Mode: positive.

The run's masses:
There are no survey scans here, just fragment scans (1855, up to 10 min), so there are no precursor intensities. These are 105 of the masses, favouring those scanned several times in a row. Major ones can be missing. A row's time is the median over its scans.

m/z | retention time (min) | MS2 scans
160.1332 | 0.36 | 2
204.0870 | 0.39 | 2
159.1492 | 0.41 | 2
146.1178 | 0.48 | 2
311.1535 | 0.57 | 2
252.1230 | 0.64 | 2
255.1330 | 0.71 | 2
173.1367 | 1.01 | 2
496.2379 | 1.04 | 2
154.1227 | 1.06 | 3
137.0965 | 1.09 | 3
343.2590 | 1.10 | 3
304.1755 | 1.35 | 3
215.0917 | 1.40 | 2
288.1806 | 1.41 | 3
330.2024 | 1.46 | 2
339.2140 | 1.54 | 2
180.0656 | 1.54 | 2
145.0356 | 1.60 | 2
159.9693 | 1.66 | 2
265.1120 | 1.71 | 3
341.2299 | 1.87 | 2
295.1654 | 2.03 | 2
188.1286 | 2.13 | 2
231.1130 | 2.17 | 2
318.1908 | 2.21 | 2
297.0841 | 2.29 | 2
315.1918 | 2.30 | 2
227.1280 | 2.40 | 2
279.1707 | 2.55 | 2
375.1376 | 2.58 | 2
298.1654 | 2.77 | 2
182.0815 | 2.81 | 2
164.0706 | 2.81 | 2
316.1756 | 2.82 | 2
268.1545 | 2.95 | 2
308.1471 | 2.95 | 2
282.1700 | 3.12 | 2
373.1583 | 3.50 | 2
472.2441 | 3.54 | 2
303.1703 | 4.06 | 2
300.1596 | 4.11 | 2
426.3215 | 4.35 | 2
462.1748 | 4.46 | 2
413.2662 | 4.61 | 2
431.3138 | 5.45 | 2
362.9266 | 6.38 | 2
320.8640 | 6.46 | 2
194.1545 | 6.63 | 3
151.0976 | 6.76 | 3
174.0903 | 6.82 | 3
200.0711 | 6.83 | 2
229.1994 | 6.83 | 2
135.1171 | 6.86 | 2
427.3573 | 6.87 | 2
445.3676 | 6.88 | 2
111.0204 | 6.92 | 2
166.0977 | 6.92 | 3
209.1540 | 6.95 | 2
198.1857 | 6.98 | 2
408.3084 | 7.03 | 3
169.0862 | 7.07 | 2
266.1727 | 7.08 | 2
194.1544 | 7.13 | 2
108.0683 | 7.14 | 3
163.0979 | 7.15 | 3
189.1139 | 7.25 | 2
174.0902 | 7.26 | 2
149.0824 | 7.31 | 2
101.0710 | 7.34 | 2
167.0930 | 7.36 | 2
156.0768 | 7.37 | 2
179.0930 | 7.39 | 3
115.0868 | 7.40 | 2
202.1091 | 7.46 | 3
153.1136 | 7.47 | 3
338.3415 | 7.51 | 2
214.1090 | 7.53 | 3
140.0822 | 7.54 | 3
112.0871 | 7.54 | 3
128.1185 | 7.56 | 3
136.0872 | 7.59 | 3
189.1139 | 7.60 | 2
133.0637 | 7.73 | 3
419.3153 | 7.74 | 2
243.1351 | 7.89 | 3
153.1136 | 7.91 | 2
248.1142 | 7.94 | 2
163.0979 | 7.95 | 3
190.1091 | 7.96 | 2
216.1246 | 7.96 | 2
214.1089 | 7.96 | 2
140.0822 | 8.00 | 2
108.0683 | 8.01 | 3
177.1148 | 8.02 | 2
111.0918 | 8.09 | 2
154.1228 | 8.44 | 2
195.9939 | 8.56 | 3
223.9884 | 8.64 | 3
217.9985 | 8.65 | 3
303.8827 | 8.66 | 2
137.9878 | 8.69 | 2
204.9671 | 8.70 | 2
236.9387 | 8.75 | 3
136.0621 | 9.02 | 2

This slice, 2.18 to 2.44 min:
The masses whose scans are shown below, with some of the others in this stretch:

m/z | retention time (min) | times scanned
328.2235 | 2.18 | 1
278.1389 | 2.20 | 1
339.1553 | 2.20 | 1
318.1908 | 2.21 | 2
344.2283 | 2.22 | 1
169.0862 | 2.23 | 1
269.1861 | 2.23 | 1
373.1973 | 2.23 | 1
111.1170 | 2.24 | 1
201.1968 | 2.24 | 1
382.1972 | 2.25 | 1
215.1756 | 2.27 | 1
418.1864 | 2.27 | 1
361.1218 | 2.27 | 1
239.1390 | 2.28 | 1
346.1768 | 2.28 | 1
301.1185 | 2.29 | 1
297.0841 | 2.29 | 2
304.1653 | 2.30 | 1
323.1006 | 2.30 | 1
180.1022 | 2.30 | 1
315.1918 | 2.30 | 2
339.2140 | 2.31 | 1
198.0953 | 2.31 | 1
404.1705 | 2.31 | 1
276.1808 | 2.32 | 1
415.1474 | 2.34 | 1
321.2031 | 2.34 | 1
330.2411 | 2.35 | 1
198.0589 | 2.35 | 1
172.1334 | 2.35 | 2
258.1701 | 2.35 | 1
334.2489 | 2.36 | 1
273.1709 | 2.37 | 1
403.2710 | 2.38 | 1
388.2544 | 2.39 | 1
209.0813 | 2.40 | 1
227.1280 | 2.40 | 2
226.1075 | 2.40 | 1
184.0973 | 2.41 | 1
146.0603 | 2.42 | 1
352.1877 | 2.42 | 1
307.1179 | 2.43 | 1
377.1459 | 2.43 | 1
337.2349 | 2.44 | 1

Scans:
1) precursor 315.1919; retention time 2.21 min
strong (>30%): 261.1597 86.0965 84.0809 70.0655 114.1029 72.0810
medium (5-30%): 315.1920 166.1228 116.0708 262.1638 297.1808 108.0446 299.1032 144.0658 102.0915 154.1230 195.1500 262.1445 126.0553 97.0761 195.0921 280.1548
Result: Tentative composition C15H27N2O5+. (p = 0.72).
Peak assignments: 70.0655 C4H8N+; 72.0810 C4H10N+; 84.0809 C5H10N+; 86.0965 C5H12N+; 97.0761 C5H9N2+; 102.0915 C5H12NO+; 108.0446 C6H6NO+; 116.0708 C5H10NO2+; 126.0553 C6H8NO2+; 144.0658 C6H10NO3+; 154.1230 C9H16NO+; 166.1228 C10H16NO+; 195.1500 C11H19N2O+; 261.1597 C15H21N2O2+ (loss of 3 H2O); 262.1445 C15H20NO3+ (loss of 2 H2O + NH3); 280.1548 C15H22NO4+ (loss of H2O + NH3); 297.1808 C15H25N2O4+ (loss of H2O); 315.1920 precursor

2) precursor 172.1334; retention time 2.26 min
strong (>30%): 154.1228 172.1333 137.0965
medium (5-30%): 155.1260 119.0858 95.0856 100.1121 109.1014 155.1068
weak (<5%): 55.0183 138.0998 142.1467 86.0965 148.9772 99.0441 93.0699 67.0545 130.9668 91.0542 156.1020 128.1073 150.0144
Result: gabapentin, C9H17NO2, [M+H]+, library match (level 2). SMILES NCC1(CC(=O)O)CCCCC1. Compound class: Carboxylic acids and derivatives.
Peak assignments: 55.0183 C3H3O+; 67.0545 C5H7+; 91.0542 C7H7+; 93.0699 C7H9+; 95.0856 C7H11+ (loss of C2H7NO2); 109.1014 C8H13+ (loss of CH5NO2); 119.0858 C9H11+ (loss of 2 H2O + NH3); 137.0965 C9H13O+ (loss of H2O + NH3); 154.1228 C9H16NO+ (loss of H2O); 155.1068 C9H15O2+ (loss of NH3); 172.1333 precursor

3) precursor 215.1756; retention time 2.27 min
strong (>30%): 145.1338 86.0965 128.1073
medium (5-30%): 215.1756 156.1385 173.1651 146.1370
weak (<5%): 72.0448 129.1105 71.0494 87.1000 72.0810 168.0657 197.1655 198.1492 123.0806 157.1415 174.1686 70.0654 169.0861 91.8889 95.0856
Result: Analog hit: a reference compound | CCC(=O)NCCCCCNC(C)=O | [M+H]+ | delta +14.0157 | +CH2. Ion C11H23N2O2+, neutral C11H22N2O2. Probably one more CH2 (methylated form or homolog); the site is not known.
Peak assignments: 70.0654 C4H8N+; 71.0494 C4H7O+; 72.0448 C3H6NO+; 72.0810 C4H10N+; 86.0965 C5H12N+; 128.1073 C7H14NO+ (loss of C4H9NO); 145.1338 C7H17N2O+ (loss of C4H6O); 156.1385 C9H18NO+ (loss of C2H5NO); 173.1651 C9H21N2O+ (loss of C2H2O); 197.1655 C11H21N2O+ (loss of H2O); 198.1492 C11H20NO2+ (loss of NH3); 215.1756 precursor

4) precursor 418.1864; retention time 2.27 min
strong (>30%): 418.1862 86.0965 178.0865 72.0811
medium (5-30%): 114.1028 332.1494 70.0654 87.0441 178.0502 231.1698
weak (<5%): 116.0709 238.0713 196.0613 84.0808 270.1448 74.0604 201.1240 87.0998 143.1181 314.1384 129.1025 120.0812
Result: Low-mass fragments fit 143.1181 C7H15N2O+, 129.1025 C6H13N2O+, 120.0812 C8H10N+, 116.0709 C5H10NO2+, 114.1028 C5H12N3+, 87.0441 C4H7O2+, 86.0965 C5H12N+, 84.0808 C5H10N+, 74.0604 C3H8NO+, 72.0811 C4H10N+, 70.0654 C4H8N+.

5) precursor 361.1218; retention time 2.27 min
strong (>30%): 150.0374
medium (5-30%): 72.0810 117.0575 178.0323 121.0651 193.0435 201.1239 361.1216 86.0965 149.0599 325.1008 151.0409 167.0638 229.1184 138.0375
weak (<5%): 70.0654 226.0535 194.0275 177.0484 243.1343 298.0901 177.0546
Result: Ion C18H21N2O4S+, likely [M+H]+ of C18H20N2O4S; structure open. (p = 0.94). Class: Benzothiazepines.
Peak assignments: 70.0654 C4H8N+; 72.0810 C4H10N+; 86.0965 C5H12N+; 117.0575 C8H7N+•; 121.0651 C8H9O+; 138.0375 C7H8NS+; 149.0599 C9H9O2+; 150.0374 C8H8NS+; 167.0638 C8H11N2S+; 177.0484 C9H9N2S+; 178.0323 C9H8NOS+; 193.0435 C9H9N2OS+; 194.0275 C9H8NO2S+; 226.0535 C10H12NO3S+; 229.1184 C10H17N2O4+; 325.1008 C18H17N2O2S+ (loss of 2 H2O); 361.1216 precursor

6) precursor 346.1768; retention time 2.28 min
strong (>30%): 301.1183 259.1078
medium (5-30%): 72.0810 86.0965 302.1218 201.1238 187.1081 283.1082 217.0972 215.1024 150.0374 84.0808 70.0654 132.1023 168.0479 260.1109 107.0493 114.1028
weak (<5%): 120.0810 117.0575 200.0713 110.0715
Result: Tentative composition C18H24N3O4+. A better scan would help confirm this. (p = 0.77).
Peak assignments: 70.0654 C4H8N+; 72.0810 C4H10N+; 84.0808 C5H10N+; 86.0965 C5H12N+; 107.0493 C7H7O+; 114.1028 C5H12N3+; 120.0810 C8H10N+; 132.1023 C6H14NO2+; 187.1081 C8H15N2O3+; 200.0713 C12H10NO2+; 201.1238 C9H17N2O3+; 215.1024 C9H15N2O4+; 217.0972 C12H13N2O2+; 259.1078 C14H15N2O3+ (loss of C4H9NO); 283.1082 C16H15N2O3+; 301.1183 C16H17N2O4+ (loss of C2H7N)

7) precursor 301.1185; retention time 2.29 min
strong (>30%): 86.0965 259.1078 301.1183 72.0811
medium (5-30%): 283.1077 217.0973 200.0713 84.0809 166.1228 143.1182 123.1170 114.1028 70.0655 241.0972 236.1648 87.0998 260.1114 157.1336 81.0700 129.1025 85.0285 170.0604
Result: The ion is C16H17N2O4+. (p = 0.98). Class: Benzene and substituted derivatives. A better scan would help confirm this.
Peak assignments: 70.0655 C4H8N+; 72.0811 C4H10N+; 81.0700 C6H9+; 84.0809 C5H10N+; 85.0285 C4H5O2+; 170.0604 C11H8NO+; 200.0713 C12H10NO2+; 217.0973 C12H13N2O2+ (loss of C4H4O2); 241.0972 C14H13N2O2+ (loss of C2H4O2); 259.1078 C14H15N2O3+ (loss of C2H2O); 283.1077 C16H15N2O3+ (loss of H2O); 301.1183 precursor

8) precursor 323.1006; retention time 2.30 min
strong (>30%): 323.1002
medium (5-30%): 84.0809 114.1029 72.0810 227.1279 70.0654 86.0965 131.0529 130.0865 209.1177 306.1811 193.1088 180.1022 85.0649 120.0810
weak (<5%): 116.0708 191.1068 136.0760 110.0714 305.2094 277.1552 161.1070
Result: Ion C16H16N2NaO4+, likely [M+Na]+ of C16H16N2O4; structure open. (p = 0.91). Class: Benzene and substituted derivatives. Another ion of the same compound would help confirm this.
Peak assignments: 70.0654 C4H8N+; 72.0810 C4H10N+; 84.0809 C5H10N+; 85.0649 C5H9O+; 116.0708 C5H10NO2+; 120.0810 C8H10N+; 130.0865 C6H12NO2+; 136.0760 C8H10NO+; 161.1070 C10H13N2+; 180.1022 C10H14NO2+; 191.1068 C12H15O2+; 209.1177 C13H16NNa+•; 323.1002 precursor

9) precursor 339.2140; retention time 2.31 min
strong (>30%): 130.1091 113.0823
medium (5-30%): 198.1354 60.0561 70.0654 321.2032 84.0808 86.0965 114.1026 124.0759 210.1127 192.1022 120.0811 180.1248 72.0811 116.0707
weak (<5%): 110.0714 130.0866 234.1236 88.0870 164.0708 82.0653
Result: C15H27N6O3+ fits the precursor's mass; [M+H]+ of C15H26N6O3. Structure not assigned.
Peak assignments: 70.0654 C4H8N+; 72.0811 C4H10N+; 84.0808 C5H10N+; 86.0965 C5H12N+; 88.0870 C3H10N3+; 110.0714 C5H8N3+; 113.0823 C4H9N4+; 114.1026 C5H12N3+; 116.0707 C5H10NO2+; 120.0811 C8H10N+; 124.0759 C7H10NO+; 130.0866 C6H12NO2+; 164.0708 C9H10NO2+; 180.1248 C8H14N5+; 192.1022 C11H14NO2+; 198.1354 C8H16N5O+; 210.1127 C11H16NO3+; 234.1236 C12H16N3O2+; 321.2032 C15H25N6O2+ (loss of H2O)

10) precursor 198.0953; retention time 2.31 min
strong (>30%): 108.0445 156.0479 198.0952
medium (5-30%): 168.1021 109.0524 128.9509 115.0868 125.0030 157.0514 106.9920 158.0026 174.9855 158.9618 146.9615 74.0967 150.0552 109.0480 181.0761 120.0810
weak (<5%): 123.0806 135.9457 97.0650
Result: Losses from the precursor: C3H6 to 156.0479. Low-mass fragments fit 120.0810 C8H10N+, 108.0445 C6H6NO+, 74.0967 C4H12N+. Formula candidates: C10H16NOS+, score 0.10.

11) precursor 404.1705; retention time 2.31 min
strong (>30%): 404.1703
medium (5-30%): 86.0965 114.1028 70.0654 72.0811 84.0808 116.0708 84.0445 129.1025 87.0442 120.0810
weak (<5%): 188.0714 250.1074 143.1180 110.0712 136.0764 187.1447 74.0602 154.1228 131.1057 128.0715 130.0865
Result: Low-mass fragments fit 154.1228 C9H16NO+, 143.1180 C7H15N2O+, 136.0764 C8H10NO+, 130.0865 C6H12NO2+, 129.1025 C6H13N2O+, 120.0810 C8H10N+, 116.0708 C5H10NO2+, 114.1028 C5H12N3+, 110.0712 C5H8N3+, 87.0442 C4H7O2+, 86.0965 C5H12N+, 84.0808 C5H10N+, 84.0445 C4H6NO+, 74.0602 C3H8NO+, 72.0811 C4H10N+, 70.0654 C4H8N+.

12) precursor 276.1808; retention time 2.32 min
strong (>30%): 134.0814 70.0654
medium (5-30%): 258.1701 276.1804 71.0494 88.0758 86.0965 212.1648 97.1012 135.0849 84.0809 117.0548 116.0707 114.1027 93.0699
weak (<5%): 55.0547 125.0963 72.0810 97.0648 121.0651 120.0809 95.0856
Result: Ion C13H26NO5+, likely [M+H]+ of C13H25NO5; structure open. (p = 0.96).
Peak assignments: 55.0547 C4H7+; 70.0654 C4H8N+; 71.0494 C4H7O+; 72.0810 C4H10N+; 84.0809 C5H10N+; 86.0965 C5H12N+; 88.0758 C4H10NO+; 93.0699 C7H9+; 97.0648 C6H9O+; 97.1012 C7H13+; 116.0707 C5H10NO2+; 117.0548 C5H9O3+; 125.0963 C8H13O+; 134.0814 C5H12NO3+; 212.1648 C12H22NO2+ (loss of CH2O2 + H2O); 258.1701 C13H24NO4+ (loss of H2O); 276.1804 precursor

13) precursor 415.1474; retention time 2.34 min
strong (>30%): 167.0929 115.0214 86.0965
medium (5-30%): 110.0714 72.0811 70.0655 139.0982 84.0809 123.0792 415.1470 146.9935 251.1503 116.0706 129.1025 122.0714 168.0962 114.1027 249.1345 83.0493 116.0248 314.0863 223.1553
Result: Tentative composition C19H24N2NaO7+. Another ion of the same compound would help confirm this. (p = 0.72).
Peak assignments: 70.0655 C4H8N+; 72.0811 C4H10N+; 83.0493 C5H7O+; 84.0809 C5H10N+; 86.0965 C5H12N+; 116.0706 C5H10NO2+; 123.0792 C6H12NaO+; 129.1025 C6H13N2O+; 146.9935 C4H3O6+; 249.1345 C11H21O6+; 415.1470 precursor

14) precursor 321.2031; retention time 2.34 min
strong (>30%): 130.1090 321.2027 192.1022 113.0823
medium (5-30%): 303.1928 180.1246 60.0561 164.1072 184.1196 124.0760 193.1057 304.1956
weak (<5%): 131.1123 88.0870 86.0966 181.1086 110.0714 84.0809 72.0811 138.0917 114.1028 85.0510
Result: Elutes with scan 9, and together they fit one molecule, C15H26N6O3, as [M+H]+ there and [M+H-H2O]+ here. The ion is then C15H25N6O2+.
Peak assignments: 88.0870 C3H10N3+; 113.0823 C4H9N4+; 124.0760 C7H10NO+; 164.1072 C10H14NO+; 180.1246 C8H14N5+; 184.1196 C7H14N5O+; 192.1022 C11H14NO2+; 303.1928 C15H23N6O+ (loss of H2O); 321.2027 precursor

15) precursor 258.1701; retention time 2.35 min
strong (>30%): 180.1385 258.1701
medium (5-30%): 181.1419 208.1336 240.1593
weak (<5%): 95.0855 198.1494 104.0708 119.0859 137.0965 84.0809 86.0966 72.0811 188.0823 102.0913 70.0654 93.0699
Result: The ion is C13H24NO4+. (p = 1.00). Class: Carboxylic acids and derivatives.
Peak assignments: 95.0855 C7H11+; 180.1385 C11H18NO+ (loss of C2H6O3); 208.1336 C12H18NO2+; 240.1593 C13H22NO3+ (loss of H2O); 258.1701 precursor

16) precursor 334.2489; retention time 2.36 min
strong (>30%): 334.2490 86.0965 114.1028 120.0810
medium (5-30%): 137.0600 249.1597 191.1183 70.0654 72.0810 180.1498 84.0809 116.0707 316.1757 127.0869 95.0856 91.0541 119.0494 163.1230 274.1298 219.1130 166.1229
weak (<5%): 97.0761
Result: Formula candidates: C19H32N3O2+, score 0.72. Under C19H32N3O2+: assigned product ions: 249.1597 C14H21N2O2+, 219.1130 C12H15N2O2+, 191.1183 C11H15N2O+, 180.1498 C10H18N3+, 166.1229 C10H16NO+, 163.1230 C10H15N2+, 137.0600 C8H9O2+, 127.0869 C6H11N2O+, 120.0810 C8H10N+, 119.0494 C8H7O+, 116.0707 C5H10NO2+, 114.1028 C5H12N3+, 97.0761 C5H9N2+, 95.0856 C7H11+, 91.0541 C7H7+, 86.0965 C5H12N+, 84.0809 C5H10N+, 72.0810 C4H10N+, 70.0654 C4H8N+.

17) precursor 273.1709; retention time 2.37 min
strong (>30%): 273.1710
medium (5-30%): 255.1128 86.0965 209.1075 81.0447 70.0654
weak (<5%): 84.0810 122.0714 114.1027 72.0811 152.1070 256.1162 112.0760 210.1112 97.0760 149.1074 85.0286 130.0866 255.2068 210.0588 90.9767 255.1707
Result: Low-mass fragments fit 152.1070 C9H14NO+, 149.1074 C9H13N2+, 122.0714 C6H8N3+, 114.1027 C5H12N3+, 112.0760 C6H10NO+, 97.0760 C5H9N2+, 86.0965 C5H12N+, 85.0286 C4H5O2+, 84.0810 C5H10N+, 81.0447 C4H5N2+, 72.0811 C4H10N+, 70.0654 C4H8N+.

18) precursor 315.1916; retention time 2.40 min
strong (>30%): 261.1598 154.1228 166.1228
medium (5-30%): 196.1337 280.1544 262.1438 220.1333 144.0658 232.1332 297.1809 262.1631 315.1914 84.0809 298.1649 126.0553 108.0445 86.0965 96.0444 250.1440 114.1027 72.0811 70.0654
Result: Tentative composition C15H27N2O5+. (p = 0.79).
Peak assignments: 70.0654 C4H8N+; 72.0811 C4H10N+; 84.0809 C5H10N+; 86.0965 C5H12N+; 96.0444 C5H6NO+; 108.0445 C6H6NO+; 126.0553 C6H8NO2+; 144.0658 C6H10NO3+; 154.1228 C9H16NO+; 166.1228 C10H16NO+; 196.1337 C11H18NO2+; 220.1333 C13H18NO2+; 232.1332 C14H18NO2+; 250.1440 C14H20NO3+; 261.1598 C15H21N2O2+ (loss of 3 H2O); 262.1438 C15H20NO3+ (loss of 2 H2O + NH3); 280.1544 C15H22NO4+ (loss of H2O + NH3); 297.1809 C15H25N2O4+ (loss of H2O); 298.1649 C15H24NO5+ (loss of NH3); 315.1914 precursor

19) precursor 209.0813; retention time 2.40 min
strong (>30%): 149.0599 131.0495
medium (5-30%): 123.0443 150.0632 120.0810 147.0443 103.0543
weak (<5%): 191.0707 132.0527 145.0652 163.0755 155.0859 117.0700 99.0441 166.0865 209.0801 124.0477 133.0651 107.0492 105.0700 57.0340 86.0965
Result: Level 4: C11H13O4+.
Peak assignments: 103.0543 C8H7+; 123.0443 C7H7O2+ (loss of C4H6O2); 131.0495 C9H7O+ (loss of C2H6O3); 147.0443 C9H7O2+ (loss of C2H6O2); 149.0599 C9H9O2+ (loss of C2H4O2); 191.0707 C11H11O3+ (loss of H2O); 209.0801 precursor

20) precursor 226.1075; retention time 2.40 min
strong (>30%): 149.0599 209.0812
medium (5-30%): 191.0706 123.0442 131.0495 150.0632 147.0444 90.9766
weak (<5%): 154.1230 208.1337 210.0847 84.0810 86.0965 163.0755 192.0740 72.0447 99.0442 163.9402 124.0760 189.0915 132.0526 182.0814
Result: The ion is C11H16NO4+. (p = 1.00).
Peak assignments: 123.0442 C7H7O2+; 131.0495 C9H7O+; 147.0444 C9H7O2+; 149.0599 C9H9O2+ (loss of C2H7NO2); 154.1230 C9H16NO+ (loss of C2O3); 191.0706 C11H11O3+ (loss of H2O + NH3); 209.0812 C11H13O4+ (loss of NH3)

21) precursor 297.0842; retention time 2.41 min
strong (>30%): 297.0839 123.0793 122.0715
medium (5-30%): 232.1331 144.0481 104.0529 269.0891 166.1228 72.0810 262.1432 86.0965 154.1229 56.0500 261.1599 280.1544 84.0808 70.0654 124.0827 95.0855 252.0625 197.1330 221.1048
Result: [M+H]+ of C12H16N4OS2, probably Cc1ncc(Cn2c(C)c(CCO)sc2=S)c(N)n1. (p = 0.75). Class: Diazines.
Ranked candidates for C12H16N4OS2 [M+H]+: 0.75 Cc1ncc(Cn2c(C)c(CCO)sc2=S)c(N)n1; 0.25 something else
Peak assignments: 56.0500 C3H6N+; 70.0654 C4H8N+; 72.0810 C4H10N+; 84.0808 C5H10N+; 86.0965 C5H12N+; 95.0855 C7H11+; 104.0529 C4H10NS+; 122.0715 C6H8N3+ (*Cc1cnc(C)nc1N); 123.0793 C6H9N3+•; 144.0481 C6H10NOS+; 166.1228 C10H16NO+; 232.1331 C12H16N4O+•; 252.0625 C11H14N3S2+ (loss of CH3NO); 269.0891 C11H17N4S2+ (loss of CO); 297.0839 precursor

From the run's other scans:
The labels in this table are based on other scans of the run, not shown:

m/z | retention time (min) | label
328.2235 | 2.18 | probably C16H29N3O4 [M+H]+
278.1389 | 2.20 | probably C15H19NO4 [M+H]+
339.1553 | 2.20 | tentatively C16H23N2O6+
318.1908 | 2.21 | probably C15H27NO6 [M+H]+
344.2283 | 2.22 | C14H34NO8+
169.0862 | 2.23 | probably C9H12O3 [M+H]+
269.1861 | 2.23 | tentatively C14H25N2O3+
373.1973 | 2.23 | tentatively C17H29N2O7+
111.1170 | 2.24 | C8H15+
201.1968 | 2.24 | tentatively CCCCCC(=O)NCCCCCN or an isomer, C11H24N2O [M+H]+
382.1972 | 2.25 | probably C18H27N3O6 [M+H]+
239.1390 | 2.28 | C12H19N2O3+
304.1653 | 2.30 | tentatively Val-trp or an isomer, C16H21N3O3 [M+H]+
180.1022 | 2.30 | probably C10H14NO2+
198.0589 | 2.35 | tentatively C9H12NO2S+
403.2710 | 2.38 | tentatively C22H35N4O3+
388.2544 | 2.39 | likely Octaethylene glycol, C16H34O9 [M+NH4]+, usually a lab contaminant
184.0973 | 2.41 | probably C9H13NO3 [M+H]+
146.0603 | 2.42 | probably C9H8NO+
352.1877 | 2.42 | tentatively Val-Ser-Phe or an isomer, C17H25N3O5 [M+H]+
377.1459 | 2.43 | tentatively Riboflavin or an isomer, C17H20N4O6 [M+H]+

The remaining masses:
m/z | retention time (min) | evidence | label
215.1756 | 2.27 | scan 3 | probably C11H22N2O2 [M+H]+
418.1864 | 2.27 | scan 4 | unknown
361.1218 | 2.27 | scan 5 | probably C18H20N2O4S [M+H]+
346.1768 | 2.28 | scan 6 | tentatively C18H24N3O4+
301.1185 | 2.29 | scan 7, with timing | probably [M+H]+ of the molecule that gives 323.1006 (C16H16N2O4)
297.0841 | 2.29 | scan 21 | likely Cc1ncc(Cn2c(C)c(CCO)sc2=S)c(N)n1, C12H16N4OS2 [M+H]+
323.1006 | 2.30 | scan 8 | probably C16H16N2O4 [M+Na]+
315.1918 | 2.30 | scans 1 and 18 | tentatively C15H27N2O5+
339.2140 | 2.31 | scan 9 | probably C15H26N6O3 [M+H]+
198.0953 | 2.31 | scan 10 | unknown
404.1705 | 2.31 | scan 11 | unknown
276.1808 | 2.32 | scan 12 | probably C13H25NO5 [M+H]+
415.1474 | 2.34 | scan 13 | tentatively C19H24N2NaO7+
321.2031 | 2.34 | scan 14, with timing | probably [M+H-H2O]+ of the molecule that gives 339.2140 (C15H26N6O3)
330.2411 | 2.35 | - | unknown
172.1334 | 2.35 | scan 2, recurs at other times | putatively gabapentin, C9H17NO2 [M+H]+ (perhaps background, or a peak's tail)
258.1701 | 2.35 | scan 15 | C13H24NO4+
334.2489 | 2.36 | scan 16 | unknown
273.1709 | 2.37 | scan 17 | unknown
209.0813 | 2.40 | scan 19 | C11H13O4+
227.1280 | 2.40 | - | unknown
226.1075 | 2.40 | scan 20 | C11H16NO4+
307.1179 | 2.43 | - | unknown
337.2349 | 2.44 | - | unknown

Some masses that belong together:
- At 2.30 min, 2 masses probably come from one molecule, C16H16N2O4: 323.1006 [M+Na]+ and 301.1185 [M+H]+.
- At 2.31 min, 2 masses probably come from one molecule, C15H26N6O3: 339.2140 [M+H]+ and 321.2031 [M+H-H2O]+.